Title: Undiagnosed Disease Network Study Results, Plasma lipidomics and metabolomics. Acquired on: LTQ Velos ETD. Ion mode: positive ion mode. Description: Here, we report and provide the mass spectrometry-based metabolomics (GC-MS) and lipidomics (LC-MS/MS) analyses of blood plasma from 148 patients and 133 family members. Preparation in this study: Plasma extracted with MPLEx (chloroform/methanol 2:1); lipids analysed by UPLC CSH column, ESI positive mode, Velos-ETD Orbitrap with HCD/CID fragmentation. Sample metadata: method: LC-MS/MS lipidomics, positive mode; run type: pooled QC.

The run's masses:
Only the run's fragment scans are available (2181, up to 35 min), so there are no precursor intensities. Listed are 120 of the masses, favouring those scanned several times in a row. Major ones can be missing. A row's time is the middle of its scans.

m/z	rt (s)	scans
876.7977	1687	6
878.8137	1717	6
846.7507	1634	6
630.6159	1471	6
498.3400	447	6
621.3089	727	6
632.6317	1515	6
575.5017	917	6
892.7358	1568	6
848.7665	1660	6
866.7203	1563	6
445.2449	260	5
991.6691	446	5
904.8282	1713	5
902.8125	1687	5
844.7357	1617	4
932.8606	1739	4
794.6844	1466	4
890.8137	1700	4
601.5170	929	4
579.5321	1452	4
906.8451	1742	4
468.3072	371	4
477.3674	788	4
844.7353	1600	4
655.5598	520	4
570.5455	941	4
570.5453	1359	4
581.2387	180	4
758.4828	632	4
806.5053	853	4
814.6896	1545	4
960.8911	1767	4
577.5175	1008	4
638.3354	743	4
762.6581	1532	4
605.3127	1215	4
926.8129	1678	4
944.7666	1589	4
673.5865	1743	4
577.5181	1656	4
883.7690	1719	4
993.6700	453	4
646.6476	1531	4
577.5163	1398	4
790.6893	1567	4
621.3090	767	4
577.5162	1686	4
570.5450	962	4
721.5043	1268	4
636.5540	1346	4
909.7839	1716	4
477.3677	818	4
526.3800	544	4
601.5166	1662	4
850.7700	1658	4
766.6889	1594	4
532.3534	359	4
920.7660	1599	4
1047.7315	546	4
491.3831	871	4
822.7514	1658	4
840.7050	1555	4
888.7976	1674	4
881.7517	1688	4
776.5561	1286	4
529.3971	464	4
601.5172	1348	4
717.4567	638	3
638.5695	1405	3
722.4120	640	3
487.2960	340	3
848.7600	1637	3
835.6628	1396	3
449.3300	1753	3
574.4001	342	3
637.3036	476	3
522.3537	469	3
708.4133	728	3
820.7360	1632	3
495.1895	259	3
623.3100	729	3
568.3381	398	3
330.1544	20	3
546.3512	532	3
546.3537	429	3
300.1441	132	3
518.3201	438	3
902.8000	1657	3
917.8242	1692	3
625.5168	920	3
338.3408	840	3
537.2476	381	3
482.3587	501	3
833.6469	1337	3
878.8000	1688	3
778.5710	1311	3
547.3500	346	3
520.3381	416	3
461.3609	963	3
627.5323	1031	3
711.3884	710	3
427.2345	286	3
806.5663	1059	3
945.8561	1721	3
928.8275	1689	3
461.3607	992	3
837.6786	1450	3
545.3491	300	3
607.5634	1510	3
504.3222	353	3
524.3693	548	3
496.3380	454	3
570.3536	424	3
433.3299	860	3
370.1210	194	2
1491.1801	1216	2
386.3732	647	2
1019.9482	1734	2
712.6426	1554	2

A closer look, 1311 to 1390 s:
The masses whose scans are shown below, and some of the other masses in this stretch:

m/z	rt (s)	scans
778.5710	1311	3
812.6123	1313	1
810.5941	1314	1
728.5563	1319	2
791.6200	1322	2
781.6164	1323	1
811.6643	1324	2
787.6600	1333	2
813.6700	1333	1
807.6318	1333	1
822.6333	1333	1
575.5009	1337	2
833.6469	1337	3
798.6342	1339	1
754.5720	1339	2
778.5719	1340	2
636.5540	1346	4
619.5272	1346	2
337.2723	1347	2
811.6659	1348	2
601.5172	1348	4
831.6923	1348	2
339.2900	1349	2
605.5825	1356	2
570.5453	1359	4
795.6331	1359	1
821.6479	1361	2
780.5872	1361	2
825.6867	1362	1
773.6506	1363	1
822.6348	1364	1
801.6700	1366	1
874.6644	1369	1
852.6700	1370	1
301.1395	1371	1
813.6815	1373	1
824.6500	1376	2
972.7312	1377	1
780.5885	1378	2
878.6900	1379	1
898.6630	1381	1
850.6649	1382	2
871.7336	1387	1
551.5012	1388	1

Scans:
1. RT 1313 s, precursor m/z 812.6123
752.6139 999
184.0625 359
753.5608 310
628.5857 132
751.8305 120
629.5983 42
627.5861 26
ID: Tentative composition C46H87NO8P+. This scan alone may not settle the call.

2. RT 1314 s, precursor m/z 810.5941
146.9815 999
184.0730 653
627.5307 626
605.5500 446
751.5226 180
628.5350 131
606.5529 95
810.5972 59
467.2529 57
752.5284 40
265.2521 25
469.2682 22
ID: Tentative composition C44H86NNaO8P+. This scan alone may not settle the call. Confidence 0.86.
Annotated peaks:
- 146.9815 = C2H5NaO4P+
- 467.2529 = C23H41NaO6P+
- 605.5500 = C39H73O4+
- 751.5226 = C41H77NaO8P+ (C3H9N lost)
- 810.5972 = precursor

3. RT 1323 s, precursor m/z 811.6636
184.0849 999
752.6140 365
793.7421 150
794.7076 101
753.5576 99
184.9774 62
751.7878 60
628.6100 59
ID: Tentative composition C47H92N2O6P+. This scan alone may not settle the call. Confidence 0.68.

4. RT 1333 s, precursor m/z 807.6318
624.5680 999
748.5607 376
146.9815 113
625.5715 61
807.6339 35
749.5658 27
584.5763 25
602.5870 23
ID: A weak lead: SM 40:2;O2, C45H89N2O6P, [M+Na]+. Confidence 0.51.
Annotated peaks:
- 146.9815 = C2H5NaO4P+
- 748.5607 = C42H80NNaO6P+ (C3H9N lost)
- 807.6339 = precursor

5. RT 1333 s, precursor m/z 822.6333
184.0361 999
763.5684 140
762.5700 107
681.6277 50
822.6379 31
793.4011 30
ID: Tentative composition C48H89NO7P+. This scan alone may not settle the call. Confidence 0.70.
Annotated peaks:
- 184.0361 = C4H11NO5P+
- 681.6277 = C43H86O3P+ (C5H3NO4 lost)
- 822.6379 = precursor

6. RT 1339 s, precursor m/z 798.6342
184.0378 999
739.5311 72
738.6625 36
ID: Tentative composition C46H89NO7P+. This scan alone may not settle the call.

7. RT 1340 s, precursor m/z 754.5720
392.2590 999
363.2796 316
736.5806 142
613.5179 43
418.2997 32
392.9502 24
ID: Tentative composition C43H81NO7P+. Confidence 0.74.
Annotated peaks:
- 392.2590 = C26H34NO2+
- 613.5179 = C40H69O4+

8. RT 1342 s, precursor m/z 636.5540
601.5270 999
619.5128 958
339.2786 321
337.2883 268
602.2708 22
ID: Tentative composition C39H74NO5+.

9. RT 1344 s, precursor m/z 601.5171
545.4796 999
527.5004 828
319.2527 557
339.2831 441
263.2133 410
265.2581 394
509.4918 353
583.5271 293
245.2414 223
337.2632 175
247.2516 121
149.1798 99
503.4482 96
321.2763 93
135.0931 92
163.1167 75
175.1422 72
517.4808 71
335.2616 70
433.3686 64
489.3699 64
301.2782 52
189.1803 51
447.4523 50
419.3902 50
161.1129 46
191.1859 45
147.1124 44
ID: Tentative composition C39H69O4+. Much of the strong signal is not assigned to this ion.

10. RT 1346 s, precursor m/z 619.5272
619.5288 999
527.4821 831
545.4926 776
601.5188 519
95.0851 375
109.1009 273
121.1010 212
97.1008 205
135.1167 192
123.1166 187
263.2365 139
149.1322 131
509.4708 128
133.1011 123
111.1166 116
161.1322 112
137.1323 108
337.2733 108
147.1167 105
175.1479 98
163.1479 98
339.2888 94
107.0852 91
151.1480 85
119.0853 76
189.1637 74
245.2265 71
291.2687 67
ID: Likely formula C39H70O5 ([M+H]+, ion C39H71O5+). Confidence 0.85.
Annotated peaks:
- 95.0851 = C7H11+
- 97.1008 = C7H13+
- 107.0852 = C8H11+
- 109.1009 = C8H13+
- 111.1166 = C8H15+
- 119.0853 = C9H11+
- 121.1010 = C9H13+
- 123.1166 = C9H15+
- 133.1011 = C10H13+
- 135.1167 = C10H15+
- 137.1323 = C10H17+
- 147.1167 = C11H15+
- 149.1322 = C11H17+
- 151.1480 = C11H19+
- 161.1322 = C12H17+
- 163.1479 = C12H19+
- 175.1479 = C13H19+
- 189.1637 = C14H21+
- 245.2265 = C18H29+
- 263.2365 = C18H31O+
- 337.2733 = C21H37O3+
- 339.2888 = C21H39O3+
- 509.4708 = C36H61O+
- 527.4821 = C36H63O2+ (C3H8O3 lost)
- 545.4926 = C36H65O3+ (C3H6O2 lost)
- 601.5188 = C39H69O4+ (H2O lost)
- 619.5288 = precursor

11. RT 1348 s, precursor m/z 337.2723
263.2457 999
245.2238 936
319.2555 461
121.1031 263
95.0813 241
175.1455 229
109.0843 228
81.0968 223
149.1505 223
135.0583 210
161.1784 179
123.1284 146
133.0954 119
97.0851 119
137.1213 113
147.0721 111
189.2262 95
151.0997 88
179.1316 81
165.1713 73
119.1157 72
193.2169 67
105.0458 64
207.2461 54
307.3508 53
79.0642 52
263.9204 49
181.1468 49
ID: Tentative composition C21H37O3+. Much of the strong signal is not assigned to this ion.

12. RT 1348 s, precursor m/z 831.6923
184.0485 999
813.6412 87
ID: Probably SM 42:1;O3, C47H95N2O7P, as [M+H]+. This scan alone may not settle the call. Confidence 0.73.

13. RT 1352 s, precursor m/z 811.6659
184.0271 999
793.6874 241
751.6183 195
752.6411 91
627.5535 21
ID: Tentative composition C47H92N2O6P+. This scan alone may not settle the call.

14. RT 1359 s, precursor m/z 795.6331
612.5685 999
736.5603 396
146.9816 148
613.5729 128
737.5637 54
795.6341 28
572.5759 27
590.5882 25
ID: Likely formula C44H89N2O6P ([M+Na]+, ion C44H89N2NaO6P+). Confidence 0.78. Likely class: Sphingolipids.
Annotated peaks:
- 146.9816 = C2H5NaO4P+
- 736.5603 = C41H80NNaO6P+ (C3H9N lost)
- 795.6341 = precursor

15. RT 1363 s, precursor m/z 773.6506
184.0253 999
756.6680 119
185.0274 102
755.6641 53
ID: Appears at about the same time as scan 14, and the two masses fit one molecule, C44H89N2O6P, as [M+Na]+ there and [M+H]+ here. The ion is then C44H90N2O6P+.

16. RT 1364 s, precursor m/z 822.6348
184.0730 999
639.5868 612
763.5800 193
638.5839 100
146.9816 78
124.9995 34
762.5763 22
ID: A weak lead: PC O-40:5, C48H88NO7P, [M+H]+. Confidence 0.56.
Annotated peaks:
- 184.0730 = C5H15NO4P+
- 638.5839 = C43H76NO2+ (C5H13O5P lost)
- 639.5868 = C47H75+

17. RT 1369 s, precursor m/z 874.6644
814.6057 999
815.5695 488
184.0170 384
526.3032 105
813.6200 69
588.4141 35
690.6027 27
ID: Tentative composition C52H93NO7P+. This scan alone may not settle the call. Confidence 0.73.
Annotated peaks:
- 526.3032 = C28H47O7P+•
- 814.6057 = C49H85NO6P+ (C3H8O lost)

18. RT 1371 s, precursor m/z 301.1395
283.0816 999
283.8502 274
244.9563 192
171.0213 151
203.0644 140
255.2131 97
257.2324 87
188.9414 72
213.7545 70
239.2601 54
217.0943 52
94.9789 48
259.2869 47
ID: Composition C16H22NaO4+; not identified further. This ion alone may not settle the call.

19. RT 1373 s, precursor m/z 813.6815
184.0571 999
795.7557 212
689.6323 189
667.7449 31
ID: Tentative composition C47H94N2O6P+. This scan alone may not settle the call. Much of the strong signal is not assigned to this ion.

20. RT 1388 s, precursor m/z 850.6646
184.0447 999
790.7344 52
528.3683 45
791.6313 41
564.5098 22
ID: Composition C50H93NO7P+; not identified further. This scan alone may not settle the call.

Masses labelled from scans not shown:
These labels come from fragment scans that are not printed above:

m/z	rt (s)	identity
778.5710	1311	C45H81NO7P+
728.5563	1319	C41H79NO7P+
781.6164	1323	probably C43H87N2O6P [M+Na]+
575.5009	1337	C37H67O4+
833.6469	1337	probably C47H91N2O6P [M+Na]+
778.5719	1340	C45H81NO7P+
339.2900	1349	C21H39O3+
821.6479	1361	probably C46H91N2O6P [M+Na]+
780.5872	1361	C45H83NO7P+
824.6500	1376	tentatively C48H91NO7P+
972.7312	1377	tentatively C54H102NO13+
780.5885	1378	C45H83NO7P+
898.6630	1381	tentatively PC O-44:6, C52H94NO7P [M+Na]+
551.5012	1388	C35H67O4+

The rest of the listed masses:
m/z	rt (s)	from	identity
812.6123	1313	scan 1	tentatively C46H87NO8P+
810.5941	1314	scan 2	tentatively C44H86NNaO8P+
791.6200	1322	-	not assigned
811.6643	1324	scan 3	tentatively C47H92N2O6P+
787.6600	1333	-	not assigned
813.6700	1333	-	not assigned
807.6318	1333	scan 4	tentatively SM 40:2;O2, C45H89N2O6P [M+Na]+
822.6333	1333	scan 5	tentatively C48H89NO7P+
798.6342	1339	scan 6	tentatively C46H89NO7P+
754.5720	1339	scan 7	tentatively C43H81NO7P+
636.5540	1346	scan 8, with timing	probably [M+NH4]+ of the molecule that gives 619.5272 (C39H70O5)
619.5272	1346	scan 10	probably C39H70O5 [M+H]+
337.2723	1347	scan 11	tentatively C21H37O3+ (the spectrum may be mixed)
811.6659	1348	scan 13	tentatively C47H92N2O6P+
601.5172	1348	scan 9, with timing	probably [M+H-H2O]+ of the molecule that gives 619.5272 (C39H70O5)
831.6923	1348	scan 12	likely SM 42:1;O3, C47H95N2O7P [M+H]+
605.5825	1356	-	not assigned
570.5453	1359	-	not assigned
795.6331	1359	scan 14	probably C44H89N2O6P [M+Na]+
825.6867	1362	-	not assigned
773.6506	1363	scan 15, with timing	probably [M+H]+ of the molecule that gives 795.6331 (C44H89N2O6P)
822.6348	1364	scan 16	tentatively PC O-40:5, C48H88NO7P [M+H]+
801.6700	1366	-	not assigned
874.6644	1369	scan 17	tentatively C52H93NO7P+
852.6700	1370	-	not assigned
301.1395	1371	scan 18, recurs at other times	probably C16H22NaO4+ (perhaps background, or a peak's tail)
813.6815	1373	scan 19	tentatively C47H94N2O6P+ (the spectrum may be mixed)
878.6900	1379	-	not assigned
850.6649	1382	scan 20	probably C50H93NO7P+
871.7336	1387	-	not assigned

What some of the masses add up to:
- At 1346 s, 3 masses probably come from one molecule, C39H70O5: 619.5272 [M+H]+, 636.5540 [M+NH4]+ and 601.5172 [M+H-H2O]+.
- At 1359 s, 2 masses probably come from one molecule, C44H89N2O6P: 795.6331 [M+Na]+ and 773.6506 [M+H]+.